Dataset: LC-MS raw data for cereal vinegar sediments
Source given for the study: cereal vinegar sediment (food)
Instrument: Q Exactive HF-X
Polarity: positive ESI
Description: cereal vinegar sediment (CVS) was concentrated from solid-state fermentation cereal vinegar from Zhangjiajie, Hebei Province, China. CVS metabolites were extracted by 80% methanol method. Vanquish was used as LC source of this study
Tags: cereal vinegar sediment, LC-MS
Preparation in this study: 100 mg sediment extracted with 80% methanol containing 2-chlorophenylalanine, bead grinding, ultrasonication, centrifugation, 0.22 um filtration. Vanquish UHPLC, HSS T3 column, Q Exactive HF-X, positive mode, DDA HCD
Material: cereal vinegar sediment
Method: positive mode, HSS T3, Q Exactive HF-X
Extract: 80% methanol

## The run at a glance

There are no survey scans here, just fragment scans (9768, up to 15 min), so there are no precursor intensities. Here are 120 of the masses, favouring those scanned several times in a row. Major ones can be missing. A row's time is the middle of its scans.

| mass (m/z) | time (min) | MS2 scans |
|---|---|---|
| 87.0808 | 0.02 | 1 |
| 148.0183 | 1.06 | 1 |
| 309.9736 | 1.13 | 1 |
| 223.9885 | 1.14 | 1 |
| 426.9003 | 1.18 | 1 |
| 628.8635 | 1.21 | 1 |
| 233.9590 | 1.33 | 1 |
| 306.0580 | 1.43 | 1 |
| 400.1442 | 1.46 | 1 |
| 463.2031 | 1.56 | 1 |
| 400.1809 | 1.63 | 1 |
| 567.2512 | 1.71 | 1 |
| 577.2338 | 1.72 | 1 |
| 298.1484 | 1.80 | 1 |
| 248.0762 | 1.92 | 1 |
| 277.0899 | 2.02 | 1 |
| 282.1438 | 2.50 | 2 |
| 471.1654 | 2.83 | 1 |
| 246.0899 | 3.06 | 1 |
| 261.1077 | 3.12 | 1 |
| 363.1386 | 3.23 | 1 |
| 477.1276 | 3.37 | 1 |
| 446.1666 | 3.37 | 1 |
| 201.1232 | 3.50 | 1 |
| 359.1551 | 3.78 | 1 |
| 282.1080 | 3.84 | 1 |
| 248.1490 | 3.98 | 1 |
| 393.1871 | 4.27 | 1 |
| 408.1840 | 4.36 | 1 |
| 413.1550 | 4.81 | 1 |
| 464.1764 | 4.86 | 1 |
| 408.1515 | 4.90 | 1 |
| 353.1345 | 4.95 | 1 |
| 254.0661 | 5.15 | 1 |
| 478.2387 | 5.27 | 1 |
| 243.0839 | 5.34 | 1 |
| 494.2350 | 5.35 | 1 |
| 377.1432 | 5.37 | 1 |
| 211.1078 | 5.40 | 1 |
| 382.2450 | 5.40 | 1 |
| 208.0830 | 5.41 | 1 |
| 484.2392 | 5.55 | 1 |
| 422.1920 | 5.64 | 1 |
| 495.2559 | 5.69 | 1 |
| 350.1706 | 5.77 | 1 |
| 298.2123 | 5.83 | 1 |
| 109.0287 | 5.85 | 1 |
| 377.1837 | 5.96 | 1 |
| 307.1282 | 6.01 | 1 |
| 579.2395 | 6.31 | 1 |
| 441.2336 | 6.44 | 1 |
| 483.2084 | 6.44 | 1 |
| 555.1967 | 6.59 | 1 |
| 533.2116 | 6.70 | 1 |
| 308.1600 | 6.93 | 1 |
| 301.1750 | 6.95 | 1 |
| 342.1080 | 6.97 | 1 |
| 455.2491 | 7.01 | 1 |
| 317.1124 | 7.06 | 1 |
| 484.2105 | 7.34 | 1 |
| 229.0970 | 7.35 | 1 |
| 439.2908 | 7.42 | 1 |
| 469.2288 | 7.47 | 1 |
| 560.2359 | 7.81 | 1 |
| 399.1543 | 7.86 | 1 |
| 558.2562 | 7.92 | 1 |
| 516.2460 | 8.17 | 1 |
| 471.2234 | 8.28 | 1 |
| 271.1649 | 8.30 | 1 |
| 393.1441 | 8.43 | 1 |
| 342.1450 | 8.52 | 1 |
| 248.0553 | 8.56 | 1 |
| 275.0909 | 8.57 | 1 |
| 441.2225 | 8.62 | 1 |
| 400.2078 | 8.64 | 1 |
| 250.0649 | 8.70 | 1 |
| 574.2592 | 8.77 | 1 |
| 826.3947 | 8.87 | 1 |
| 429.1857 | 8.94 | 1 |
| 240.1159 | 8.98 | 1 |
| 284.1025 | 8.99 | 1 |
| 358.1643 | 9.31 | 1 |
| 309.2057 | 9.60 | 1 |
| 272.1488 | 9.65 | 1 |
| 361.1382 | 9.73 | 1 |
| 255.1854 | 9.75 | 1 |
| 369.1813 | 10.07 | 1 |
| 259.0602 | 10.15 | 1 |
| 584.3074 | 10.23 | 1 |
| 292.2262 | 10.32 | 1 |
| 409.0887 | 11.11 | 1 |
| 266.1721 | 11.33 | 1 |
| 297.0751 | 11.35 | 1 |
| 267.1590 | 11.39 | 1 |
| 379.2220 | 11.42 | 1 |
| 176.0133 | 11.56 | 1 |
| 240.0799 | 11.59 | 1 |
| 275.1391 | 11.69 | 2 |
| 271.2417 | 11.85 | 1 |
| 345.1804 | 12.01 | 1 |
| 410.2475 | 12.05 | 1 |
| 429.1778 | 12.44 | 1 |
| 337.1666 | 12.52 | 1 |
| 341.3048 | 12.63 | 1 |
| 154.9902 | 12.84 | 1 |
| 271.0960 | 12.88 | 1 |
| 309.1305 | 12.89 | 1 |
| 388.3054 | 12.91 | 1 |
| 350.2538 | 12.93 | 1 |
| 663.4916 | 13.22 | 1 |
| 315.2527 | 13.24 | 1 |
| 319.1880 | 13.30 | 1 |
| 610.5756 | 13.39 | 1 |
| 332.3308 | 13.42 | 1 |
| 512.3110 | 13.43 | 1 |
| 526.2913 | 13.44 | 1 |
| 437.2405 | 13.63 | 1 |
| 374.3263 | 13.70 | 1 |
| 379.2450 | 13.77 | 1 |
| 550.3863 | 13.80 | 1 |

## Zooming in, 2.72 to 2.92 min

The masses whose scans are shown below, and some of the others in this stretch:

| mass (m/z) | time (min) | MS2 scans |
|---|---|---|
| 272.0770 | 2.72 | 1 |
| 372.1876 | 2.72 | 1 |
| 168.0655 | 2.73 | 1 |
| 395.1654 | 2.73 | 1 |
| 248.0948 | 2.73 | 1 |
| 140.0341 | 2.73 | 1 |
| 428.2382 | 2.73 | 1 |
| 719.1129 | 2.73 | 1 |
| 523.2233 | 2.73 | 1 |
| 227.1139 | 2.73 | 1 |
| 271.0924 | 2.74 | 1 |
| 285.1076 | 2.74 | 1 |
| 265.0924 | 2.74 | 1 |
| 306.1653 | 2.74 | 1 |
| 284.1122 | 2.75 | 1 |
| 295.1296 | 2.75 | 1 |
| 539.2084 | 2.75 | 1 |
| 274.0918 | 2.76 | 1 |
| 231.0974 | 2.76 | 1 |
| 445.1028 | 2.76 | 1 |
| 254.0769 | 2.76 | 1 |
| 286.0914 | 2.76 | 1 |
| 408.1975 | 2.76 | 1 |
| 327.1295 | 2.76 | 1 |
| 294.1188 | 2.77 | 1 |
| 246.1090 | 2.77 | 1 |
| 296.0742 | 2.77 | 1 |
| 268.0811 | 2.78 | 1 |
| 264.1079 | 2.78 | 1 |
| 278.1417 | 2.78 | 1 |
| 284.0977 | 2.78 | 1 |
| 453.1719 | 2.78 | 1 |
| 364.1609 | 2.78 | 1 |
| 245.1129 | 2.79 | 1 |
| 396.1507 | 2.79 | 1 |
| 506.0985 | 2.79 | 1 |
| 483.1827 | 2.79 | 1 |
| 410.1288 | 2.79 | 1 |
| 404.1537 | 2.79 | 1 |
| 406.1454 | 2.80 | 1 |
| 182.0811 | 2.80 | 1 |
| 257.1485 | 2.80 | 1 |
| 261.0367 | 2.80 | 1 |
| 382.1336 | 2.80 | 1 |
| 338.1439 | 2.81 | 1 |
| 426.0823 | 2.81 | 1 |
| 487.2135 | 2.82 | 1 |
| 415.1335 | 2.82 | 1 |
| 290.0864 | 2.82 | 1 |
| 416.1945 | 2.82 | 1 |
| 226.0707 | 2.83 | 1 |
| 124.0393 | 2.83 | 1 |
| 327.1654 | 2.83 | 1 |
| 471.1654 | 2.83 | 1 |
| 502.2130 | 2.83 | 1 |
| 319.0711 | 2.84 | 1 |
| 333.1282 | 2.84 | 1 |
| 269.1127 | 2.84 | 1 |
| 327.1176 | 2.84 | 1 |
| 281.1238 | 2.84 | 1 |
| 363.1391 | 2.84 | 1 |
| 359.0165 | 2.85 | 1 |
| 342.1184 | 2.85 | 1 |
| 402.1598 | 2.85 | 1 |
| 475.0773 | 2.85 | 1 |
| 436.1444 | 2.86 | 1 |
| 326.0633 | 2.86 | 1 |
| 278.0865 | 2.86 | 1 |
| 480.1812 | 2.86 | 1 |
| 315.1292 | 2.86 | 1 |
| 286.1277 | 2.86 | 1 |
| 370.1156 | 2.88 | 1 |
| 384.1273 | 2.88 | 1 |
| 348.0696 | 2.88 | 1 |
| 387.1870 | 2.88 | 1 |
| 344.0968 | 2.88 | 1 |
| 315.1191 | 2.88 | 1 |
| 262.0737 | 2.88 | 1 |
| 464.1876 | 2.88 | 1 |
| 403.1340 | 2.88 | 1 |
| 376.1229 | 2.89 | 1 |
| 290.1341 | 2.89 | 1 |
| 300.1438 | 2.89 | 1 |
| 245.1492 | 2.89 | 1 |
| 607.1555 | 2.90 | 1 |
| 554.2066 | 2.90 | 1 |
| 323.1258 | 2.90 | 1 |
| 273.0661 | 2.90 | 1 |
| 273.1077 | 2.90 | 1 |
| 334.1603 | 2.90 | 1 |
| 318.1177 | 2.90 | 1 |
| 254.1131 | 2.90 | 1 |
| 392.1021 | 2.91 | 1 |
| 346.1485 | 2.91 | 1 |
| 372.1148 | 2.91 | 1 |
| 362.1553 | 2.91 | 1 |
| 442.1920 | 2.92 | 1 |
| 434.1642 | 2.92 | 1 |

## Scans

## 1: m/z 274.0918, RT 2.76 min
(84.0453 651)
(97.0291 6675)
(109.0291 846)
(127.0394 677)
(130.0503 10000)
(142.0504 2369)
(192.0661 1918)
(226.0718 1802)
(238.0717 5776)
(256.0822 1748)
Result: Ion formula C11H16NO7+; adduct and structure open. Class: Carboxylic acids and derivatives.
Possible structures for C11H17NO8 [M+H-H2O]+ (probability): N-Fructosyl pyroglutamate, O=C(O)C1CCC(=O)N1CC1(O)OC(CO)C(O)C1O, p=0.12; O=C(O)C1CCC(=O)N1CC1(O)OCC(O)C(O)C1O, p=0.07; O=C(CN1C(=O)CCC1C(=O)O)C(O)C(O)C(O)CO, p=0.04; something else, p=0.77
Peak formulas, by exact mass: 84.0453 = C4H6NO+; 97.0291 = C5H5O2+; 109.0291 = C6H5O2+; 127.0394 = C6H7O3+; 130.0503 = C5H8NO3+; 142.0504 = C6H8NO3+; 192.0661 = C10H10NO3+; 226.0718 = C10H12NO5+ (CH4O2 lost); 238.0717 = C11H12NO5+ (2 H2O lost); 256.0822 = C11H14NO6+ (H2O lost)

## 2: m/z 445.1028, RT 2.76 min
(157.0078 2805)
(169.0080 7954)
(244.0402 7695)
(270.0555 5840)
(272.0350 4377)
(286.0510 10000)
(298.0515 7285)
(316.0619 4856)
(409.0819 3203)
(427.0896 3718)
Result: Precursor loses C5H7NO3 to 316.0619.

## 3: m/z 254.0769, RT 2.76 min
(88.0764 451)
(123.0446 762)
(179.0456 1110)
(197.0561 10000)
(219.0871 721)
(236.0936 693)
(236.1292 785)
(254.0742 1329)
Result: C10H12N3O5+ fits the precursor's mass; [M+H]+ of C10H11N3O5. Structure not assigned.
Peak formulas, by exact mass: 123.0446 = C7H7O2+; 179.0456 = C8H7N2O3+ (C2H5NO2 lost); 197.0561 = C8H9N2O4+ (C2H3NO lost)

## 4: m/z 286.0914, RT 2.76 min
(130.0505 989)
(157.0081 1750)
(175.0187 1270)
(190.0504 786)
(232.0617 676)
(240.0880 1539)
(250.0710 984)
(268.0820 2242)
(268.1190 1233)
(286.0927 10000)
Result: Ion formula probably C12H16NO7+.
Peak formulas, by exact mass: 130.0505 = C5H8NO3+; 190.0504 = C10H8NO3+; 232.0617 = C12H10NO4+ (3 H2O lost); 240.0880 = C11H14NO5+ (CH2O2 lost); 268.0820 = C12H14NO6+ (H2O lost); 286.0927 = precursor

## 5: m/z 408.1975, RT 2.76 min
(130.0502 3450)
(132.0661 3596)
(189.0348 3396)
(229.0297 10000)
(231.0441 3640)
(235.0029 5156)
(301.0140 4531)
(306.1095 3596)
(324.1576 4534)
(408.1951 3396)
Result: Small ions: 132.0661 C5H10NO3+, 130.0502 C5H8NO3+.

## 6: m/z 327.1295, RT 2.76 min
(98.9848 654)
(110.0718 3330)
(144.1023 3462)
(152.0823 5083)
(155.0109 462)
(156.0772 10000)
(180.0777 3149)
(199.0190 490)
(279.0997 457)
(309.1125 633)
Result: C13H19N4O6+; most likely C13H18N4O6 as [M+H]+. No structure assigned. Class: Carboxylic acids and derivatives.
Peak formulas, by exact mass: 110.0718 = C5H8N3+; 144.1023 = C7H14NO2+; 152.0823 = C7H10N3O+; 156.0772 = C6H10N3O2+; 180.0777 = C8H10N3O2+

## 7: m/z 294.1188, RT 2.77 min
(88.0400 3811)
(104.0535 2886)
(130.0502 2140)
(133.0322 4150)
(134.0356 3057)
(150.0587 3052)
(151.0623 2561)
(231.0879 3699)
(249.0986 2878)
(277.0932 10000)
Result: Precursor loses NH3 to 277.0932, CH3NO to 249.0986. Candidate ion formulas, none certain: C12H24NO3S2+, score 0.74. If right, neutral C12H23NO3S2, [M+H]+. If C12H24NO3S2+: fragment formulas: 277.0932 C12H21O3S2+, 249.0986 C11H21O2S2+, 231.0879 C11H19OS2+, 151.0623 C6H15S2+, 150.0587 C5H12NO2S+, 133.0322 C5H9O2S+, 130.0502 C5H8NO3+, 104.0535 C4H10NS+, 88.0400 C3H6NO2+.

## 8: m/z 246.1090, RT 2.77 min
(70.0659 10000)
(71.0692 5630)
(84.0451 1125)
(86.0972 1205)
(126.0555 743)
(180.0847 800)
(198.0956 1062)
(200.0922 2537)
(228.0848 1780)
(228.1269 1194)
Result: Small ions: 126.0555 C6H8NO2+, 86.0972 C5H12N+, 84.0451 C4H6NO+, 70.0659 C4H8N+.

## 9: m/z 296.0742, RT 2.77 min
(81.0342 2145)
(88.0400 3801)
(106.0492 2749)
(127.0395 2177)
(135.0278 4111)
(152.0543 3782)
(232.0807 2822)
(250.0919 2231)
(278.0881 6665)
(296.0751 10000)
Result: Ion formula probably C11H15NNaO7+. This ion alone may not settle the call.

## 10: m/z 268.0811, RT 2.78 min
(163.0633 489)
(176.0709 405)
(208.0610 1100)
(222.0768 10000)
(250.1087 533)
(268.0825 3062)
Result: Ion formula C12H14NO6+; adduct and structure open.
Peak formulas, by exact mass: 176.0709 = C10H10NO2+ (C2H4O4 lost); 208.0610 = C10H10NO4+ (C2H4O2 lost); 222.0768 = C11H12NO4+ (CH2O2 lost); 268.0825 = precursor

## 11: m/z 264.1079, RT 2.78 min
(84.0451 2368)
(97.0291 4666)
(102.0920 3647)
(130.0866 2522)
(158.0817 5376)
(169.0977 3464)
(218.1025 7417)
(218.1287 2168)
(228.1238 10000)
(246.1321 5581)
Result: C10H18NO7+; most likely C10H17NO7 as [M+H]+. No structure assigned.
Peak formulas, by exact mass: 84.0451 = C4H6NO+; 97.0291 = C5H5O2+; 102.0920 = C5H12NO+; 130.0866 = C6H12NO2+; 158.0817 = C7H12NO3+; 218.1025 = C9H16NO5+ (CH2O2 lost)

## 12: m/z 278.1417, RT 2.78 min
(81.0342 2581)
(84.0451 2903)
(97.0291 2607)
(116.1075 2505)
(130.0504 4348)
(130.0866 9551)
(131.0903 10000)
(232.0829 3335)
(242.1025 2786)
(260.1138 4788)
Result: Small ions: 130.0866 C6H12NO2+, 130.0504 C5H8NO3+, 116.1075 C6H14NO+, 84.0451 C4H6NO+.

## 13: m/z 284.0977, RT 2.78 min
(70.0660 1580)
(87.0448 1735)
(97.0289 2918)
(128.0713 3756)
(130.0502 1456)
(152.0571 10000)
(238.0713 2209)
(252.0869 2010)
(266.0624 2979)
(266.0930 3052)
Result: Precursor loses C5H8O4 to 152.0571. Small ions: 130.0502 C5H8NO3+, 128.0713 C6H10NO2+, 87.0448 C4H7O2+.

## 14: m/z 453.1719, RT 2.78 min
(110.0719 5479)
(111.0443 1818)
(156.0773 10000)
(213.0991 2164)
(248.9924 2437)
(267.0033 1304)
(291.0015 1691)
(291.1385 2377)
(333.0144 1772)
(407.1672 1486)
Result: C18H25N6O8+; most likely C18H24N6O8 as [M+H]+. No structure assigned. This scan alone may not settle the call.
Possible structures for C18H24N6O8 [M+H]+ (probability): O=C(O)CCC(NC(=O)C1CCC(=O)N1)C(=O)NC(Cc1cnc[nH]1)C(=O)NCC(=O)O (in silico), p=0.12; something else, p=0.88
Peak formulas, by exact mass: 110.0719 = C5H8N3+; 111.0443 = C6H7O2+; 156.0773 = C6H10N3O2+; 213.0991 = C8H13N4O3+

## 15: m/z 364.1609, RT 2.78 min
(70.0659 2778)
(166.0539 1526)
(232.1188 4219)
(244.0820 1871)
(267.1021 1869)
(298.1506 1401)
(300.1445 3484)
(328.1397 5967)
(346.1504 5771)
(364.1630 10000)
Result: Ion formula probably C15H26NO9+.
Peak formulas, by exact mass: 70.0659 = C4H8N+; 232.1188 = C10H18NO5+; 244.0820 = C10H14NO6+; 298.1506 = C11H24NO8+ (C4H2O lost); 300.1445 = C14H22NO6+ (CH2O2 + H2O lost); 328.1397 = C15H22NO7+ (2 H2O lost); 346.1504 = C15H24NO8+ (H2O lost); 364.1630 = precursor

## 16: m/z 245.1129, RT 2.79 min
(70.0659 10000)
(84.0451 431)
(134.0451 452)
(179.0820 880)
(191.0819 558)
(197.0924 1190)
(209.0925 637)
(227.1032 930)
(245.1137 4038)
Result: Ion formula C10H17N2O5+; adduct and structure open. Class: Carboxylic acids and derivatives.
Peak formulas, by exact mass: 70.0659 = C4H8N+; 84.0451 = C4H6NO+; 134.0451 = C4H8NO4+; 179.0820 = C9H11N2O2+; 191.0819 = C10H11N2O2+ (3 H2O lost); 197.0924 = C9H13N2O3+ (CH4O2 lost); 209.0925 = C10H13N2O3+ (2 H2O lost); 227.1032 = C10H15N2O4+ (H2O lost); 245.1137 = precursor

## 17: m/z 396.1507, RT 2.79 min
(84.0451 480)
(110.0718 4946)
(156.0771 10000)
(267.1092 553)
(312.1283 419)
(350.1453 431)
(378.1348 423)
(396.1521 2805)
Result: [M+H-H2O]+ of C16H23N5O8; a weak lead is NC(CCC(=O)O)C(=O)NC(CCC(=O)O)C(=O)NC(Cc1cnc[nH]1)C(=O)O or something close to it. Class: Polypeptides.
Peak formulas, by exact mass: 84.0451 = C4H6NO+; 110.0718 = C5H8N3+; 156.0771 = C6H10N3O2+; 267.1092 = C11H15N4O4+; 396.1521 = precursor

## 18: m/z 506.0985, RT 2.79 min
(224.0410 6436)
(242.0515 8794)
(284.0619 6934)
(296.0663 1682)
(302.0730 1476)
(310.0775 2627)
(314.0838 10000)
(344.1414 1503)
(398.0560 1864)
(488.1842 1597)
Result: Candidate ion formulas, none certain: C23H19F3N3O5S+, score 0.63.

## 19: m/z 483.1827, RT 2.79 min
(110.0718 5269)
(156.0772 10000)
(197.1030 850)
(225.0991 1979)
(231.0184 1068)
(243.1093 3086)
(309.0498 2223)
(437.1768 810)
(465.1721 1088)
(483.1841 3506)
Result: C19H27N6O9+; most likely C19H26N6O9 as [M+H]+. No structure assigned. Class: Polypeptides.
Peak formulas, by exact mass: 110.0718 = C5H8N3+; 156.0772 = C6H10N3O2+; 197.1030 = C7H17O6+; 225.0991 = C9H13N4O3+; 309.0498 = C13H11NO8+•; 483.1841 = precursor

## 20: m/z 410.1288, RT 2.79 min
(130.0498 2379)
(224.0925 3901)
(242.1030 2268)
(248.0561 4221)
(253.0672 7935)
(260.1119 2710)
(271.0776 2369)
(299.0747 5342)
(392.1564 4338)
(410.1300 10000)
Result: Unassigned.

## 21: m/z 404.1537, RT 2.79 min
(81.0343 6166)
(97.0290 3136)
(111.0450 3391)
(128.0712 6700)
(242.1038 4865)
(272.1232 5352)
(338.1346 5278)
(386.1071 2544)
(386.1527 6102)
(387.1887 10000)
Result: Small ions: 128.0712 C6H10NO2+, 111.0450 C6H7O2+, 97.0290 C5H5O2+, 81.0343 C5H5O+.

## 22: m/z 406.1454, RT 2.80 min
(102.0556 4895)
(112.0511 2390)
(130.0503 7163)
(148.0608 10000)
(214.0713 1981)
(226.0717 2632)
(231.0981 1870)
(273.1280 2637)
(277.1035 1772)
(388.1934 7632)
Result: Precursor loses C5H7NO3 to 277.1035. Small ions: 148.0608 C5H10NO4+, 130.0503 C5H8NO3+, 112.0511 C4H6N3O+, 102.0556 C4H8NO2+.

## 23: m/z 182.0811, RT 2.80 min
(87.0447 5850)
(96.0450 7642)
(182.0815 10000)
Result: Ion formula C9H12NO3+; adduct and structure open.
Peak formulas, by exact mass: 87.0447 = C4H7O2+ (C5H5NO lost); 96.0450 = C5H6NO+ (C4H6O2 lost); 182.0815 = precursor

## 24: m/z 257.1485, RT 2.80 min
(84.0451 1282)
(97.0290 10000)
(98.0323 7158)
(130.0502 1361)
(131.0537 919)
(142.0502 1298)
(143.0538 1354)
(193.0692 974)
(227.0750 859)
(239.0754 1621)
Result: Small ions: 142.0502 C6H8NO3+, 130.0502 C5H8NO3+, 97.0290 C5H5O2+, 84.0451 C4H6NO+.

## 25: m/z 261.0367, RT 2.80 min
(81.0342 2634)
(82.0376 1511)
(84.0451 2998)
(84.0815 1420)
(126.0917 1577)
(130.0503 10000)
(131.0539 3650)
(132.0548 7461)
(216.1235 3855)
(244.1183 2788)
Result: Small ions: 130.0503 C5H8NO3+, 81.0342 C5H5O+.

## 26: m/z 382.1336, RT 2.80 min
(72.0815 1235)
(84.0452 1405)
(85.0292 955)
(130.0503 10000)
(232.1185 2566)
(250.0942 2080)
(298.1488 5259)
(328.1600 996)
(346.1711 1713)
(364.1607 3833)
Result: Small ions: 130.0503 C5H8NO3+, 85.0292 C4H5O2+, 84.0452 C4H6NO+, 72.0815 C4H10N+.

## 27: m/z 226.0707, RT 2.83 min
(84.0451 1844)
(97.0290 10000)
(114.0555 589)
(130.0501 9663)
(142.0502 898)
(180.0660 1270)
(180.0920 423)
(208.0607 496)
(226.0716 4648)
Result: Ion formula C10H12NO5+; adduct and structure open. Class: Carboxylic acids and derivatives.
Peak formulas, by exact mass: 84.0451 = C4H6NO+; 97.0290 = C5H5O2+; 114.0555 = C5H8NO2+; 130.0501 = C5H8NO3+ (C5H4O2 lost); 142.0502 = C6H8NO3+ (C4H4O2 lost); 180.0660 = C9H10NO3+ (CH2O2 lost); 208.0607 = C10H10NO4+ (H2O lost); 226.0716 = precursor

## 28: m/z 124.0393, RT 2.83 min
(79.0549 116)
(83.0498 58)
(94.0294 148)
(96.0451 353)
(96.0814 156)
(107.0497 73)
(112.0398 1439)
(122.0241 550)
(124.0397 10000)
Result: Ion formula C6H6NO2+; adduct and structure open.
Peak formulas, by exact mass: 94.0294 = C5H4NO+ (CH2O lost); 96.0451 = C5H6NO+ (CO lost); 124.0397 = precursor

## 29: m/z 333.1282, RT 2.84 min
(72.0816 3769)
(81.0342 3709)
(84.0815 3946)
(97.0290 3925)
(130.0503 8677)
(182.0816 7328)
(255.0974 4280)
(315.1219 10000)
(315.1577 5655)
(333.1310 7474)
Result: Precursor loses C8H13NO5 to 130.0503. Small ions: 130.0503 C5H8NO3+, 97.0290 C5H5O2+, 84.0815 C5H10N+, 81.0342 C5H5O+, 72.0816 C4H10N+.

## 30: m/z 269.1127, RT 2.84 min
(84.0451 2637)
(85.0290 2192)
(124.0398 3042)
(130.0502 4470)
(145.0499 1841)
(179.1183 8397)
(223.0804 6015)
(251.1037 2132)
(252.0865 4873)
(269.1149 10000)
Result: Ion formula C12H17N2O5+; adduct and structure open.
Peak formulas, by exact mass: 84.0451 = C4H6NO+; 85.0290 = C4H5O2+; 124.0398 = C6H6NO2+; 130.0502 = C5H8NO3+; 145.0499 = C6H9O4+; 179.1183 = C10H15N2O+ (C2H2O4 lost); 251.1037 = C12H15N2O4+ (H2O lost); 269.1149 = precursor

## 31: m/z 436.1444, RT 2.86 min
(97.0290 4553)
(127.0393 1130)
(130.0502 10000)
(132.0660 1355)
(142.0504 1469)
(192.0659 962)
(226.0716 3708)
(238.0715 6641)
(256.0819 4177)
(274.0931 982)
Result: Ion formula C17H26NO12+; adduct and structure open.
Peak formulas, by exact mass: 97.0290 = C5H5O2+; 127.0393 = C6H7O3+; 130.0502 = C5H8NO3+; 132.0660 = C5H10NO3+; 142.0504 = C6H8NO3+; 192.0659 = C10H10NO3+; 226.0716 = C10H12NO5+; 238.0715 = C11H12NO5+; 256.0819 = C11H14NO6+; 274.0931 = C11H16NO7+

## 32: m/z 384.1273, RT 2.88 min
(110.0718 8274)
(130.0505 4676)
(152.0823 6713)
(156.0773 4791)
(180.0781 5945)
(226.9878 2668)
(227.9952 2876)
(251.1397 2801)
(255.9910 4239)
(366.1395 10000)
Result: Small ions: 156.0773 C6H10N3O2+, 152.0823 C7H10N3O+, 130.0505 C5H8NO3+, 110.0718 C5H8N3+.

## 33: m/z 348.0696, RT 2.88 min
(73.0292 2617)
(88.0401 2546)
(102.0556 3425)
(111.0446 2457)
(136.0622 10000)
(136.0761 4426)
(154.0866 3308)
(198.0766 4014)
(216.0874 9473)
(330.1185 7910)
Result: Small ions: 154.0866 C8H12NO2+, 136.0761 C8H10NO+, 136.0622 C5H6N5+, 111.0446 C6H7O2+, 102.0556 C4H8NO2+, 88.0401 C3H6NO2+, 73.0292 C3H5O2+.

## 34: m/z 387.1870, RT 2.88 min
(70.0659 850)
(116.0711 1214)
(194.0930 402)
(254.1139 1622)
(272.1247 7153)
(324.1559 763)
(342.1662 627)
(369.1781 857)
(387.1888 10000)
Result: C16H27N4O7+; most likely C16H26N4O7 as [M+H]+. No structure assigned. Class: Carboxylic acids and derivatives.
Peak formulas, by exact mass: 70.0659 = C4H8N+; 116.0711 = C5H10NO2+; 194.0930 = C9H12N3O2+; 254.1139 = C11H16N3O4+; 272.1247 = C11H18N3O5+; 324.1559 = C15H22N3O5+ (CH5NO2 lost); 369.1781 = C16H25N4O6+ (H2O lost); 387.1888 = precursor

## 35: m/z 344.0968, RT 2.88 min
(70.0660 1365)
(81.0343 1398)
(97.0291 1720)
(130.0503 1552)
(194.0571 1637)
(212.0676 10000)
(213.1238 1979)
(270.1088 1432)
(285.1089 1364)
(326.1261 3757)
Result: Small ions: 130.0503 C5H8NO3+, 97.0291 C5H5O2+, 81.0343 C5H5O+.

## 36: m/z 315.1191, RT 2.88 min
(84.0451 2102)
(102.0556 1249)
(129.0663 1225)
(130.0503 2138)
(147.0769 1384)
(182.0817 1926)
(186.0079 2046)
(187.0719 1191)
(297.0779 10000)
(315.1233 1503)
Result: Small ions: 147.0769 C5H11N2O3+, 130.0503 C5H8NO3+, 129.0663 C5H9N2O2+, 102.0556 C4H8NO2+, 84.0451 C4H6NO+.

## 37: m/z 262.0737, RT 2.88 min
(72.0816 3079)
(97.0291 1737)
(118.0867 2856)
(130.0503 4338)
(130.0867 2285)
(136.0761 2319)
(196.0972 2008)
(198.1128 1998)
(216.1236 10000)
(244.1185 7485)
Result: Small ions: 136.0761 C8H10NO+, 130.0867 C6H12NO2+, 130.0503 C5H8NO3+, 118.0867 C5H12NO2+, 97.0291 C5H5O2+, 72.0816 C4H10N+.

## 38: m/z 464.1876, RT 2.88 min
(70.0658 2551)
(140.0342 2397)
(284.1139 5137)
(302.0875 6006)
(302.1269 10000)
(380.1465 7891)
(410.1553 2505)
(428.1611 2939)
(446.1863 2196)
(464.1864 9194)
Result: Small ions: 70.0658 C4H8N+.

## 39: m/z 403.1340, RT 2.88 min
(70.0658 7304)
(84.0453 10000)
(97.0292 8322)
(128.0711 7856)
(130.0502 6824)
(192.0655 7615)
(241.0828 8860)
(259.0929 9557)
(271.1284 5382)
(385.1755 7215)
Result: Precursor loses C6H10O5 to 241.0828. Small ions: 130.0502 C5H8NO3+, 128.0711 C6H10NO2+, 97.0292 C5H5O2+, 70.0658 C4H8N+.

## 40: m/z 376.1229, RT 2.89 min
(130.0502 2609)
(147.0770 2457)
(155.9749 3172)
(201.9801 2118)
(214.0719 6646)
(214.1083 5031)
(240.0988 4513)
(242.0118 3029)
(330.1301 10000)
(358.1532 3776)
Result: Precursor loses C6H10O5 to 214.0719. Small ions: 147.0770 C5H11N2O3+, 130.0502 C5H8NO3+.

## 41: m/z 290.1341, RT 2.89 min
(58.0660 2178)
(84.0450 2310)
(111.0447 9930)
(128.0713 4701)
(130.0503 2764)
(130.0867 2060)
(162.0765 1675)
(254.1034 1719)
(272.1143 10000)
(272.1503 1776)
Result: Small ions: 130.0867 C6H12NO2+, 130.0503 C5H8NO3+, 128.0713 C6H10NO2+, 111.0447 C6H7O2+, 84.0450 C4H6NO+.

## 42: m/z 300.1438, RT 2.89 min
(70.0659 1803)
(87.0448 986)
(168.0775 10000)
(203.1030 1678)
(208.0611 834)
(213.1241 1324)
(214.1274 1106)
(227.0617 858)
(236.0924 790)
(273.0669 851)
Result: Small ions: 168.0775 C7H10N3O2+, 87.0448 C4H7O2+, 70.0659 C4H8N+.

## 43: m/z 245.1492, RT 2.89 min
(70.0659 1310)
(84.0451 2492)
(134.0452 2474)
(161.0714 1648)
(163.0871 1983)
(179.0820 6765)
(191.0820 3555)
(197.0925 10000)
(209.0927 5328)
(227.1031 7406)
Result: C11H21N2O4+; most likely C11H20N2O4 as [M+H]+. No structure assigned. Class: Carboxylic acids and derivatives.
Peak formulas, by exact mass: 70.0659 = C4H8N+; 84.0451 = C4H6NO+; 134.0452 = C4H8NO4+; 161.0714 = C9H9N2O+; 163.0871 = C9H11N2O+; 179.0820 = C9H11N2O2+; 197.0925 = C9H13N2O3+

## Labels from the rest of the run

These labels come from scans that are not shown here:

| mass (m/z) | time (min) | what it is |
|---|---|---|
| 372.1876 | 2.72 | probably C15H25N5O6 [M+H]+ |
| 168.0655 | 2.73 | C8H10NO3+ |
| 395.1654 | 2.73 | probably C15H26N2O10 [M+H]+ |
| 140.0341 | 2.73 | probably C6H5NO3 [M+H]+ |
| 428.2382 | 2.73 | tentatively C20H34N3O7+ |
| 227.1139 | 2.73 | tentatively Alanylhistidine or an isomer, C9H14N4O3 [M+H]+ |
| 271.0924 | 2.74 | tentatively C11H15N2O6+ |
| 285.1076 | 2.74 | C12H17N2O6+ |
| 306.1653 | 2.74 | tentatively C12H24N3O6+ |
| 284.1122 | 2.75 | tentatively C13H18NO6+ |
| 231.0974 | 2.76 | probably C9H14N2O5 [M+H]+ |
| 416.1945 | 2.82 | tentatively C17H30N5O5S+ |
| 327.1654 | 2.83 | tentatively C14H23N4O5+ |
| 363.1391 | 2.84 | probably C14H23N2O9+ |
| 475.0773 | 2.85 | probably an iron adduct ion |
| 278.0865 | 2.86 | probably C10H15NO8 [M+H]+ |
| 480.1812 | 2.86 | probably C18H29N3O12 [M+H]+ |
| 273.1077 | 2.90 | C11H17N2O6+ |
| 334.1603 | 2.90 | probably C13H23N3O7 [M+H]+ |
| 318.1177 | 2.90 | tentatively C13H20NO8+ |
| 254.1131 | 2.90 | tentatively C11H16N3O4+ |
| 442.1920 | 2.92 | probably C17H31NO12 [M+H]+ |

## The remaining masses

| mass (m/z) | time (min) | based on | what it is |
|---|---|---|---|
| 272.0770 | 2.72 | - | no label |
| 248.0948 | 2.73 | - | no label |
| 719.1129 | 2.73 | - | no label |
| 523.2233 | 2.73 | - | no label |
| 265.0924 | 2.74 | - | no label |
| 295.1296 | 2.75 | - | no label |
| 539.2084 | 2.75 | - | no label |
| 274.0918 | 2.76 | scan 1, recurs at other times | C11H16NO7+ (perhaps background, or a peak's tail) |
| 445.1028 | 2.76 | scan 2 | no label |
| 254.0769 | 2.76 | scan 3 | probably C10H11N3O5 [M+H]+ |
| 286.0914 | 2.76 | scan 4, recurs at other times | tentatively C12H16NO7+ (perhaps background, or a peak's tail) |
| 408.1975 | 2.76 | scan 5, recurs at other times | no label (perhaps background, or a peak's tail) |
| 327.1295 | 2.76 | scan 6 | probably C13H18N4O6 [M+H]+ |
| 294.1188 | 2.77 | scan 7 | no label |
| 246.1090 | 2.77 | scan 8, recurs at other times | no label (perhaps background, or a peak's tail) |
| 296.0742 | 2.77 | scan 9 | tentatively C11H15NNaO7+ |
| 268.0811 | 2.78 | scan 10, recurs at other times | C12H14NO6+ (perhaps background, or a peak's tail) |
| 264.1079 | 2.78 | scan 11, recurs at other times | probably C10H17NO7 [M+H]+ (perhaps background, or a peak's tail) |
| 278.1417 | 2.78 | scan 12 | no label |
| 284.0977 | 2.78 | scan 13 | no label |
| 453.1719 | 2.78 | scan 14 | probably C18H24N6O8 [M+H]+ |
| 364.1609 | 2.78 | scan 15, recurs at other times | tentatively C15H26NO9+ (perhaps background, or a peak's tail) |
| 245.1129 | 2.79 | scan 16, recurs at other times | C10H17N2O5+ (perhaps background, or a peak's tail) |
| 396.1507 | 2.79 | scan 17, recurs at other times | tentatively NC(CCC(=O)O)C(=O)NC(CCC(=O)O)C(=O)NC(Cc1cnc[nH]1)C(=O)O or an isomer, C16H23N5O8 [M+H-H2O]+ (perhaps background, or a peak's tail) |
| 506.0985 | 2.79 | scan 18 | no label |
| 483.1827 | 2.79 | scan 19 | probably C19H26N6O9 [M+H]+ |
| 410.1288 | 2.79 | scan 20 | no label |
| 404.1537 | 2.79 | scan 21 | no label |
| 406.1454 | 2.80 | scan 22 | no label |
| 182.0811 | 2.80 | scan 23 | C9H12NO3+ |
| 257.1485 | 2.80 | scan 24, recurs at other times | no label (perhaps background, or a peak's tail) |
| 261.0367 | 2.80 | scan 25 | no label |
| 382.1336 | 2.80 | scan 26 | no label |
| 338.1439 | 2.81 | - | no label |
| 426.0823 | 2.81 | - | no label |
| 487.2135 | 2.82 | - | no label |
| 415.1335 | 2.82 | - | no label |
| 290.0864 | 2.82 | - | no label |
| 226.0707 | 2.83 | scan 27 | C10H12NO5+ |
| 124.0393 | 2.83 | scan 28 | C6H6NO2+ |
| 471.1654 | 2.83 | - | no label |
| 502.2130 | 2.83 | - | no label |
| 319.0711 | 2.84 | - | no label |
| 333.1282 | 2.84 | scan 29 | no label |
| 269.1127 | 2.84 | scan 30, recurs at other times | C12H17N2O5+ (perhaps background, or a peak's tail) |
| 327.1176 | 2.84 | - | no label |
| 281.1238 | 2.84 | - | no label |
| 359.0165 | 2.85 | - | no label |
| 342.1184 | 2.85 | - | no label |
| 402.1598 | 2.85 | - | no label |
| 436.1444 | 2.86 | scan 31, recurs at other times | C17H26NO12+ (perhaps background, or a peak's tail) |
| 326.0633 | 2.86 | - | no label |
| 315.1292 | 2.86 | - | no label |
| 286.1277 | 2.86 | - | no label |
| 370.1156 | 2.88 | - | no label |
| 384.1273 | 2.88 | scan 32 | no label |
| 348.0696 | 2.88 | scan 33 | no label |
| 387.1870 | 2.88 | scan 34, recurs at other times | probably C16H26N4O7 [M+H]+ (perhaps background, or a peak's tail) |
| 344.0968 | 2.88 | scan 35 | no label |
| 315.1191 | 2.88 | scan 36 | no label |
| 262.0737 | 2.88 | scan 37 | no label |
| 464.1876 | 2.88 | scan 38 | no label |
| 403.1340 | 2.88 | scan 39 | no label |
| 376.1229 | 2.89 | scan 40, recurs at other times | no label (perhaps background, or a peak's tail) |
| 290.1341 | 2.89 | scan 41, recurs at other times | no label (perhaps background, or a peak's tail) |
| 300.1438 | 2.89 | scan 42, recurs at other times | no label (perhaps background, or a peak's tail) |
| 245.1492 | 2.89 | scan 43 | probably C11H20N2O4 [M+H]+ |
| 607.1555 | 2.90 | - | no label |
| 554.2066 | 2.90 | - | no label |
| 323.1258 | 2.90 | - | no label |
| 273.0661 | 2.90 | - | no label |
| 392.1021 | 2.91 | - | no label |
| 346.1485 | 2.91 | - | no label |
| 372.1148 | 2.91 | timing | probably [M+K]+ of the molecule that gives 334.1603 (C13H23N3O7) |
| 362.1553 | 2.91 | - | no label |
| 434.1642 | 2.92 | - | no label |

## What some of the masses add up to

- At 2.90 min, 2 masses probably come from one molecule, C13H23N3O7: 334.1603 [M+H]+ and 372.1148 [M+K]+.